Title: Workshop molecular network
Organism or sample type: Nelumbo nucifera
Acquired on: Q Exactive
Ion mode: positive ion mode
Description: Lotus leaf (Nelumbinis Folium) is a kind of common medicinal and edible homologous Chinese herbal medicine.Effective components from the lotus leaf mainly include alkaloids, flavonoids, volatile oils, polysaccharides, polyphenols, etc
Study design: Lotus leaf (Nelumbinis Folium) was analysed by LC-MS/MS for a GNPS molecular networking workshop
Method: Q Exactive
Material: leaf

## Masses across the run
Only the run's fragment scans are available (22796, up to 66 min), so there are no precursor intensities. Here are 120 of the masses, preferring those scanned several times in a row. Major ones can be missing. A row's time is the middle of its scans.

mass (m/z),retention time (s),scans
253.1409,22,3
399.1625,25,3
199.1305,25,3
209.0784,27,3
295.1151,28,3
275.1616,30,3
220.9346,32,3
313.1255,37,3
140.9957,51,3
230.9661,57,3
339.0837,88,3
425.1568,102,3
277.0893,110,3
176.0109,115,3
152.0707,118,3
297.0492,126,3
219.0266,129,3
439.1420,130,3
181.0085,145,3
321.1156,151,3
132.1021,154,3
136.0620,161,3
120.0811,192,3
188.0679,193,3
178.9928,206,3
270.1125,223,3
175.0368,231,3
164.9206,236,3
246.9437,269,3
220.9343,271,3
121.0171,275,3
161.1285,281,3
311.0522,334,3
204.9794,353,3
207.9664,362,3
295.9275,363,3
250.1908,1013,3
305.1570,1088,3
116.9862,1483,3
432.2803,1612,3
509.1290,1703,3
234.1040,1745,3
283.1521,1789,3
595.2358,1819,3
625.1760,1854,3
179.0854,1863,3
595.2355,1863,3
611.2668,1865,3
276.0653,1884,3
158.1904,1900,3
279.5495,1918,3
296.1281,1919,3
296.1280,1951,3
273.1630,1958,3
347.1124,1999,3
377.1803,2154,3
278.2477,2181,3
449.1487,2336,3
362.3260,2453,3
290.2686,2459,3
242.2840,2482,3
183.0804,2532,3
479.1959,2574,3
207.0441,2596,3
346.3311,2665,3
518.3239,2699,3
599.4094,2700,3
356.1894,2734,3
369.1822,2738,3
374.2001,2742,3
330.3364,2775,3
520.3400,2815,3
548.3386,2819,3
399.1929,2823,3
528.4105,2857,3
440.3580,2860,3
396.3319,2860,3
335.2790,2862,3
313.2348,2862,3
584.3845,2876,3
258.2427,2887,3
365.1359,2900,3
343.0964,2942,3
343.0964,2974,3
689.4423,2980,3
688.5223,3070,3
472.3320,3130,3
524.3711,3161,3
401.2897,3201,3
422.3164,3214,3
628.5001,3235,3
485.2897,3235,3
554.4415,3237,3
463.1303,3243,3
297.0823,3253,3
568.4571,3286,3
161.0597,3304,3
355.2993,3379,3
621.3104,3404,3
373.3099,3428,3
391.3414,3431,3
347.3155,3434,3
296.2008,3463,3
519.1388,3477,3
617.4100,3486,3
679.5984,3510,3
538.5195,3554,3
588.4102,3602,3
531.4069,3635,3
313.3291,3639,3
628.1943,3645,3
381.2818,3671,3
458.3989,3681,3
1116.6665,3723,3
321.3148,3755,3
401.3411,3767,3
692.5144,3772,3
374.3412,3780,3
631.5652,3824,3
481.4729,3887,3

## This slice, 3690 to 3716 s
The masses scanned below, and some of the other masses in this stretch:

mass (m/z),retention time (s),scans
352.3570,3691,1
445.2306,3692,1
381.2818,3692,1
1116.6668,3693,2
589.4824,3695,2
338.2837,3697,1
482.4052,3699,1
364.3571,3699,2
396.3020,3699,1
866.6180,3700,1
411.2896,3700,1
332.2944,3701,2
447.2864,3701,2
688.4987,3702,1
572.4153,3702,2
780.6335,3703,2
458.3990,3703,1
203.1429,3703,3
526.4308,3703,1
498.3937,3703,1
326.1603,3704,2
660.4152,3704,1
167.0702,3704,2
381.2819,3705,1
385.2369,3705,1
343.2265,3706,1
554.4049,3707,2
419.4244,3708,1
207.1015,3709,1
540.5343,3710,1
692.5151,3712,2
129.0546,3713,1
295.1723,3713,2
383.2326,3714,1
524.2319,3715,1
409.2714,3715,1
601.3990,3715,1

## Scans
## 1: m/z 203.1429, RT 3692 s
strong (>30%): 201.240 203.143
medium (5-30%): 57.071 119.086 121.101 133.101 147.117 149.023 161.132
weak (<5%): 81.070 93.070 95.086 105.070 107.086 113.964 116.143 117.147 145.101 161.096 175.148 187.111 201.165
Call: Best ion formula, uncertain: C14H19O+. Much of the strong signal is not assigned to this ion.

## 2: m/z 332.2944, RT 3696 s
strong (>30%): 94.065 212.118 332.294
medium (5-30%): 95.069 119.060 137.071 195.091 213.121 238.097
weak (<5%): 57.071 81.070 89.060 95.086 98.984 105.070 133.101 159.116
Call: Tentatively N-phenylhexadecanamide, CCCCCCCCCCCCCCCC(=O)Nc1ccccc1 or a related isomer (C22H37NO, [M+H]+). (p = 0.52).
Peak formulas, by exact mass: 94.065 = C6H8N+; 332.294 = C22H38NO+ (precursor)

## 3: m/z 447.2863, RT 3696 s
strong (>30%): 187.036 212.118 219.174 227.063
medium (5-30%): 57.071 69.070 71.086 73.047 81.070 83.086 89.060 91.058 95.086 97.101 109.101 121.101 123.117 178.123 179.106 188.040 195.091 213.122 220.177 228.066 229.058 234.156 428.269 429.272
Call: Ion C28H40NaO3+, likely [M+Na]+ of C28H40O3; structure open. (p = 0.86). Likely class: Prenol lipids. Another ion of the same compound would help confirm this.
Peak formulas, by exact mass: 57.071 = C4H9+; 69.070 = C5H9+; 71.086 = C5H11+; 81.070 = C6H9+; 83.086 = C6H11+; 95.086 = C7H11+; 97.101 = C7H13+; 109.101 = C8H13+; 121.101 = C9H13+; 123.117 = C9H15+; 179.106 = C11H15O2+; 187.036 = C9H8NaO3+; 212.118 = C13H17NaO+•; 219.174 = C15H23O+

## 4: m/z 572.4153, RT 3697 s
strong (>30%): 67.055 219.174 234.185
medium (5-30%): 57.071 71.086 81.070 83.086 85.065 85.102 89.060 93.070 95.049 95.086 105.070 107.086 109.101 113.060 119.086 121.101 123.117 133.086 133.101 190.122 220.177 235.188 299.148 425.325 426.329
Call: Fragments with one fitting formula: 133.101 C10H13+, 133.086 C6H13O3+, 123.117 C9H15+, 121.101 C9H13+, 119.086 C9H11+, 113.060 C6H9O2+, 109.101 C8H13+, 107.086 C8H11+, 105.070 C8H9+, 95.086 C7H11+, 95.049 C6H7O+, 93.070 C7H9+, 89.060 C4H9O2+, 85.102 C6H13+, 85.065 C5H9O+, 83.086 C6H11+, 81.070 C6H9+, 71.086 C5H11+. Formula: undetermined. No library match.

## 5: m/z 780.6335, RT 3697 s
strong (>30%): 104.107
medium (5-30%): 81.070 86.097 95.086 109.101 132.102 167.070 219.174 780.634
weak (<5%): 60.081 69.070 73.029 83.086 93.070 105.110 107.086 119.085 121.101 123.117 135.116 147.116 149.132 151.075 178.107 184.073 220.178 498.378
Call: Best ion formula, uncertain: C46H86NO8+.
Peak formulas, by exact mass: 81.070 = C6H9+; 86.097 = C5H12N+; 95.086 = C7H11+; 104.107 = C5H14NO+; 109.101 = C8H13+; 132.102 = C6H14NO2+; 167.070 = C9H11O3+; 178.107 = C7H16NO4+; 219.174 = C15H23O+; 780.634 = C46H86NO8+ (precursor)

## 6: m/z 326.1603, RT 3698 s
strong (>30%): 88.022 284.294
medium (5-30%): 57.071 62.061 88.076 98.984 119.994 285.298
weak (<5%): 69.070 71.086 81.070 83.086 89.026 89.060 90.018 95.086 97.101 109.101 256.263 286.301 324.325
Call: Ion C17H28NOS2+, likely [M+H]+ of C17H27NOS2; structure open. Much of the strong signal is not assigned to this ion.

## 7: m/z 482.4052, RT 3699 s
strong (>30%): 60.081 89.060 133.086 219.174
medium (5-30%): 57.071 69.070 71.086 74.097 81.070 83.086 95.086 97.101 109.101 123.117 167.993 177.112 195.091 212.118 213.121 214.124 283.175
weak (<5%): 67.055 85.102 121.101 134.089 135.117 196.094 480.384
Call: The ion is C25H56NO7+. (p = 0.92). Likely class: Organooxygen compounds. A better scan would help confirm this.
Peak formulas, by exact mass: 57.071 = C4H9+; 67.055 = C5H7+; 69.070 = C5H9+; 71.086 = C5H11+; 81.070 = C6H9+; 83.086 = C6H11+; 85.102 = C6H13+; 95.086 = C7H11+; 97.101 = C7H13+; 109.101 = C8H13+; 121.101 = C9H13+; 123.117 = C9H15+; 219.174 = C15H23O+; 283.175 = C12H27O7+

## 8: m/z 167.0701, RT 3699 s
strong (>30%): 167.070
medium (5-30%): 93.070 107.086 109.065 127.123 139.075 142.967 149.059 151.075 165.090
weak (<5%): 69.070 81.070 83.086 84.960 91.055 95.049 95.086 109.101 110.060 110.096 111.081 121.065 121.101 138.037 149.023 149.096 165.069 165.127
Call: Ion C9H11O3+, likely [M+H]+ of C9H10O3; structure open. (p = 0.78).
Peak formulas, by exact mass: 69.070 = C5H9+ (C4H2O3 lost); 81.070 = C6H9+ (C3H2O3 lost); 83.086 = C6H11+ (C3O3 lost); 91.055 = C7H7+ (C2H4O3 lost); 93.070 = C7H9+ (C2H2O3 lost); 95.049 = C6H7O+ (C3H4O2 lost); 95.086 = C7H11+ (C2O3 lost); 109.065 = C7H9O+ (C2H2O2 lost); 111.081 = C7H11O+ (C2O2 lost); 121.065 = C8H9O+ (CH2O2 lost); 139.075 = C8H11O2+ (CO lost); 149.059 = C9H9O2+ (H2O lost); 167.070 = C9H11O3+ (precursor)

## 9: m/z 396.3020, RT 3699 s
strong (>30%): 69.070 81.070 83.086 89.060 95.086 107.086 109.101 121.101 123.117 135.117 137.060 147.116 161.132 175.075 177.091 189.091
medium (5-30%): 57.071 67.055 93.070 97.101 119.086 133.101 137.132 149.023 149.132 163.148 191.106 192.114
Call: Fragments with one fitting formula: 163.148 C12H19+, 149.132 C11H17+, 149.023 C8H5O3+, 137.132 C10H17+, 135.117 C10H15+, 133.101 C10H13+, 123.117 C9H15+, 121.101 C9H13+, 119.086 C9H11+, 109.101 C8H13+, 107.086 C8H11+, 97.101 C7H13+, 95.086 C7H11+, 93.070 C7H9+, 89.060 C4H9O2+, 83.086 C6H11+, 81.070 C6H9+, 69.070 C5H9+, 67.055 C5H7+. Formula: undetermined. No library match.

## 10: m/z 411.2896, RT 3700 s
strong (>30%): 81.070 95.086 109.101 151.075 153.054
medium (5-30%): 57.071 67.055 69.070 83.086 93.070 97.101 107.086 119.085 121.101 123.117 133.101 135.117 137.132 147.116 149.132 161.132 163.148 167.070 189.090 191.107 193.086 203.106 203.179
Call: Best ion formula, uncertain: C27H39O3+. (p = 0.81).
Peak formulas, by exact mass: 57.071 = C4H9+; 67.055 = C5H7+; 69.070 = C5H9+; 81.070 = C6H9+; 83.086 = C6H11+; 93.070 = C7H9+; 95.086 = C7H11+; 97.101 = C7H13+; 107.086 = C8H11+; 109.101 = C8H13+; 119.085 = C9H11+; 121.101 = C9H13+; 123.117 = C9H15+; 133.101 = C10H13+; 135.117 = C10H15+; 137.132 = C10H17+; 147.116 = C11H15+; 149.132 = C11H17+; 151.075 = C9H11O2+; 153.054 = C8H9O3+; 161.132 = C12H17+; 163.148 = C12H19+; 167.070 = C9H11O3+; 189.090 = C12H13O2+; 191.107 = C12H15O2+; 193.086 = C11H13O3+; 203.106 = C13H15O2+; 203.179 = C15H23+

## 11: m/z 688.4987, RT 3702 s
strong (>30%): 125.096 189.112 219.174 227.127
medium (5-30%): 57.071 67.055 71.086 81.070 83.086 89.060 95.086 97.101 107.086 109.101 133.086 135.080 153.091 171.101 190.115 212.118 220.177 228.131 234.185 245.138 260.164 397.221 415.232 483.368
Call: Best ion formula, uncertain: C37H70NO10+.
Peak formulas, by exact mass: 57.071 = C4H9+; 67.055 = C5H7+; 71.086 = C5H11+; 81.070 = C6H9+; 83.086 = C6H11+; 95.086 = C7H11+; 97.101 = C7H13+; 107.086 = C8H11+; 109.101 = C8H13+; 125.096 = C8H13O+; 135.080 = C9H11O+; 153.091 = C9H13O2+; 171.101 = C9H15O3+; 189.112 = C9H17O4+; 219.174 = C15H23O+; 227.127 = C12H19O4+; 234.185 = C15H24NO+; 245.138 = C12H21O5+; 483.368 = C28H51O6+

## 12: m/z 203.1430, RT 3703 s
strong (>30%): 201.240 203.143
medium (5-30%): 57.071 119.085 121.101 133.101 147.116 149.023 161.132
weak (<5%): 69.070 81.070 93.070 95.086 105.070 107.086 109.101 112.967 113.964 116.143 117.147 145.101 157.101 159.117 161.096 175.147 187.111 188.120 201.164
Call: Best ion formula, uncertain: C14H19O+.

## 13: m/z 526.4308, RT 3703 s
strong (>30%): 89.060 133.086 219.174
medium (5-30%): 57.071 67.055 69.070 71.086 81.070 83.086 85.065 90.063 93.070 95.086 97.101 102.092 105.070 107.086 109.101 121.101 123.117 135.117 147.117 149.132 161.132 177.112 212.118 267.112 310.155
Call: Best ion formula, uncertain: C27H60NO8+. This spectrum alone may not be enough to confirm it. (p = 0.73).
Structure candidates for C27H56O8 [M+NH4]+, most likely first: CCCCCCCCCCCCCOCCOCCOCCOCCOCCOCCOCCO, p=23%; CC(C)CCCCCCCCCCOCCOCCOCCOCCOCCOCCOCCO, p=6%; none of these, p=71%
Peak formulas, by exact mass: 57.071 = C4H9+; 67.055 = C5H7+; 69.070 = C5H9+; 71.086 = C5H11+; 81.070 = C6H9+; 83.086 = C6H11+; 85.065 = C5H9O+; 93.070 = C7H9+; 95.086 = C7H11+; 97.101 = C7H13+; 105.070 = C8H9+; 107.086 = C8H11+; 109.101 = C8H13+; 121.101 = C9H13+; 123.117 = C9H15+; 135.117 = C10H15+; 147.117 = C11H15+; 149.132 = C11H17+; 161.132 = C12H17+; 219.174 = C15H23O+

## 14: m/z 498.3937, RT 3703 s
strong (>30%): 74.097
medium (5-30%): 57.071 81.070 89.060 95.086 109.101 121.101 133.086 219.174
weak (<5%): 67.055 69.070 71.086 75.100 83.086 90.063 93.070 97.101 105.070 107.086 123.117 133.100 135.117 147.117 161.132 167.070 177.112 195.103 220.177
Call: The ion is C32H52NO3+. (p = 0.99).
Peak formulas, by exact mass: 57.071 = C4H9+; 74.097 = C4H12N+; 81.070 = C6H9+; 95.086 = C7H11+; 109.101 = C8H13+; 121.101 = C9H13+; 123.117 = C9H15+; 219.174 = C15H23O+

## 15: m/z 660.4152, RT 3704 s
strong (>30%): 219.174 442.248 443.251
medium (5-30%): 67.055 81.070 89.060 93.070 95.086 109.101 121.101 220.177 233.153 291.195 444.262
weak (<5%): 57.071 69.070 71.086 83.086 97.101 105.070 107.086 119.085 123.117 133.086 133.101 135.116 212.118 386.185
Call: Fragments with one fitting formula: 121.101 C9H13+, 109.101 C8H13+, 95.086 C7H11+, 93.070 C7H9+, 89.060 C4H9O2+, 81.070 C6H9+. Formula: undetermined. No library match.

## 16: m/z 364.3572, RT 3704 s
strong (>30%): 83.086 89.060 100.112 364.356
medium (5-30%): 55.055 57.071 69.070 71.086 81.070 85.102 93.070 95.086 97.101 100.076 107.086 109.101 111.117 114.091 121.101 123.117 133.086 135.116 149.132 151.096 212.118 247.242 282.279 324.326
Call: Ion C24H46NO+, likely [M+H]+ of C24H45NO; structure open. (p = 0.83).
Peak formulas, by exact mass: 55.055 = C4H7+; 57.071 = C4H9+; 69.070 = C5H9+; 71.086 = C5H11+; 81.070 = C6H9+; 83.086 = C6H11+; 85.102 = C6H13+; 93.070 = C7H9+; 95.086 = C7H11+; 97.101 = C7H13+; 100.076 = C5H10NO+; 100.112 = C6H14N+; 107.086 = C8H11+; 109.101 = C8H13+; 111.117 = C8H15+; 114.091 = C6H12NO+; 121.101 = C9H13+; 123.117 = C9H15+; 135.116 = C10H15+; 149.132 = C11H17+; 247.242 = C18H31+; 282.279 = C18H36NO+ (C6H10 lost); 324.326 = C21H42NO+ (C3H4 lost); 364.356 = C24H46NO+ (precursor)

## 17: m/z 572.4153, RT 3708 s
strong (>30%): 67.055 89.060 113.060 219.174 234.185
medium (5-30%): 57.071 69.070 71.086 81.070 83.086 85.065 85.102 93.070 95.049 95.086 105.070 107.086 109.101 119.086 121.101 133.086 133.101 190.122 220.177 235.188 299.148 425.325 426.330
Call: Best ion formula, uncertain: C31H58NO8+. Another ion of the same compound would help confirm this. (p = 0.90).
Peak formulas, by exact mass: 57.071 = C4H9+; 67.055 = C5H7+; 69.070 = C5H9+; 71.086 = C5H11+; 81.070 = C6H9+; 83.086 = C6H11+; 85.065 = C5H9O+; 85.102 = C6H13+; 93.070 = C7H9+; 95.049 = C6H7O+; 95.086 = C7H11+; 105.070 = C8H9+; 107.086 = C8H11+; 109.101 = C8H13+; 113.060 = C6H9O2+; 119.086 = C9H11+; 121.101 = C9H13+; 133.101 = C10H13+; 190.122 = C12H16NO+; 219.174 = C15H23O+; 234.185 = C15H24NO+; 425.325 = C25H45O5+

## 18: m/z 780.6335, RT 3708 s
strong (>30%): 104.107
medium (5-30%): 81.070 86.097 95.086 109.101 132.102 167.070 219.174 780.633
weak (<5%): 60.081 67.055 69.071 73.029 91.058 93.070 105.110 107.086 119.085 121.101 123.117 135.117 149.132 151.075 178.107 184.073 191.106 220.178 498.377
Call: Best ion formula, uncertain: C46H86NO8+.
Peak formulas, by exact mass: 60.081 = C3H10N+; 81.070 = C6H9+; 86.097 = C5H12N+; 95.086 = C7H11+; 104.107 = C5H14NO+; 107.086 = C8H11+; 109.101 = C8H13+; 121.101 = C9H13+; 123.117 = C9H15+; 132.102 = C6H14NO2+; 167.070 = C9H11O3+; 178.107 = C7H16NO4+; 219.174 = C15H23O+; 780.633 = C46H86NO8+ (precursor)

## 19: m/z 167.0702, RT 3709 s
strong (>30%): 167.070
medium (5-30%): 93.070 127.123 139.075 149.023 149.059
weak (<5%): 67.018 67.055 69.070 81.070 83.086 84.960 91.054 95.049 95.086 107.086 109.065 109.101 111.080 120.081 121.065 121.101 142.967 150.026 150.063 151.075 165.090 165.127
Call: Ion C9H11O3+, likely [M+H]+ of C9H10O3; structure open.

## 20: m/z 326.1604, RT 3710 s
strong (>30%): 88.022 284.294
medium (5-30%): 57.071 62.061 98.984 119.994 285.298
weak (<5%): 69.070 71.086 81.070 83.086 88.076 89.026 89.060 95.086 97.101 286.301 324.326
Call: Ion C17H28NOS2+, likely [M+H]+ of C17H27NOS2; structure open. Much of the strong signal is not assigned to this ion.

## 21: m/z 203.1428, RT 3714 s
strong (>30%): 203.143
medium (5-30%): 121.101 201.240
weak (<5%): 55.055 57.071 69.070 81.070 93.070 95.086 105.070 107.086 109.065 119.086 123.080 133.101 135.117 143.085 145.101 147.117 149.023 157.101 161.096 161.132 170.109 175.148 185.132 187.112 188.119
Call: Best ion formula, uncertain: C14H19O+. (p = 0.82).
Peak formulas, by exact mass: 55.055 = C4H7+; 57.071 = C4H9+; 69.070 = C5H9+; 81.070 = C6H9+; 93.070 = C7H9+; 95.086 = C7H11+; 105.070 = C8H9+ (C6H10O lost); 107.086 = C8H11+ (C6H8O lost); 109.065 = C7H9O+ (C7H10 lost); 119.086 = C9H11+ (C5H8O lost); 121.101 = C9H13+ (C5H6O lost); 123.080 = C8H11O+ (C6H8 lost); 133.101 = C10H13+ (C4H6O lost); 135.117 = C10H15+ (C4H4O lost); 143.085 = C11H11+ (C3H8O lost); 145.101 = C11H13+ (C3H6O lost); 147.117 = C11H15+ (C3H4O lost); 157.101 = C12H13+ (C2H6O lost); 161.096 = C11H13O+ (C3H6 lost); 161.132 = C12H17+ (C2H2O lost); 175.148 = C13H19+ (CO lost); 185.132 = C14H17+ (H2O lost); 187.112 = C13H15O+ (CH4 lost); 188.119 = C13H16O+•; 203.143 = C14H19O+ (precursor)

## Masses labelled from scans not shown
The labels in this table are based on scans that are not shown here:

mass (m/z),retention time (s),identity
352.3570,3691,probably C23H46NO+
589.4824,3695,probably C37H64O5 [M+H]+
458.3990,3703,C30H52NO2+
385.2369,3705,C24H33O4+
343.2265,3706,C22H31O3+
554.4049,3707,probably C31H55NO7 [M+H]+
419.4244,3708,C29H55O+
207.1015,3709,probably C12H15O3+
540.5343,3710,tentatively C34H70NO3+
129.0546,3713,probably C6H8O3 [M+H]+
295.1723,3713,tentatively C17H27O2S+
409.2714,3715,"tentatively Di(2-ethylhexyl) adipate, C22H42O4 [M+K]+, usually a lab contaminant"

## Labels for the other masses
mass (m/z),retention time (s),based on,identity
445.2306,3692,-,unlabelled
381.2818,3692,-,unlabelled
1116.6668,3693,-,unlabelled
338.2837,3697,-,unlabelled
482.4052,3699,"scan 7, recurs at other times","probably C25H56NO7+ (perhaps background, or a peak's tail)"
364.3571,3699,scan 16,probably C24H45NO [M+H]+
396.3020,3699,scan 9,unlabelled
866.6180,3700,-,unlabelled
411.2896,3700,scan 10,tentatively C27H39O3+
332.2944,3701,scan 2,"tentatively N-phenylhexadecanamide or an isomer, C22H37NO [M+H]+, usually a lab contaminant"
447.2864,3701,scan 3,probably C28H40O3 [M+Na]+
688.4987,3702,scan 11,tentatively C37H70NO10+
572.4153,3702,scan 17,tentatively C31H58NO8+
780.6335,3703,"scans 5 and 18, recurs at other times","tentatively C46H86NO8+ (perhaps background, or a peak's tail)"
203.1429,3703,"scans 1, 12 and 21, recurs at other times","tentatively C14H19O+ (the spectrum may be mixed) (perhaps background, or a peak's tail)"
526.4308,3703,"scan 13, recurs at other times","tentatively C27H60NO8+ (perhaps background, or a peak's tail)"
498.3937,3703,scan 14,C32H52NO3+
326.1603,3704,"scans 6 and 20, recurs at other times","probably C17H27NOS2 [M+H]+ (the spectrum may be mixed) (perhaps background, or a peak's tail)"
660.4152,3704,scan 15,unlabelled
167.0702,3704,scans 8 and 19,probably C9H10O3 [M+H]+
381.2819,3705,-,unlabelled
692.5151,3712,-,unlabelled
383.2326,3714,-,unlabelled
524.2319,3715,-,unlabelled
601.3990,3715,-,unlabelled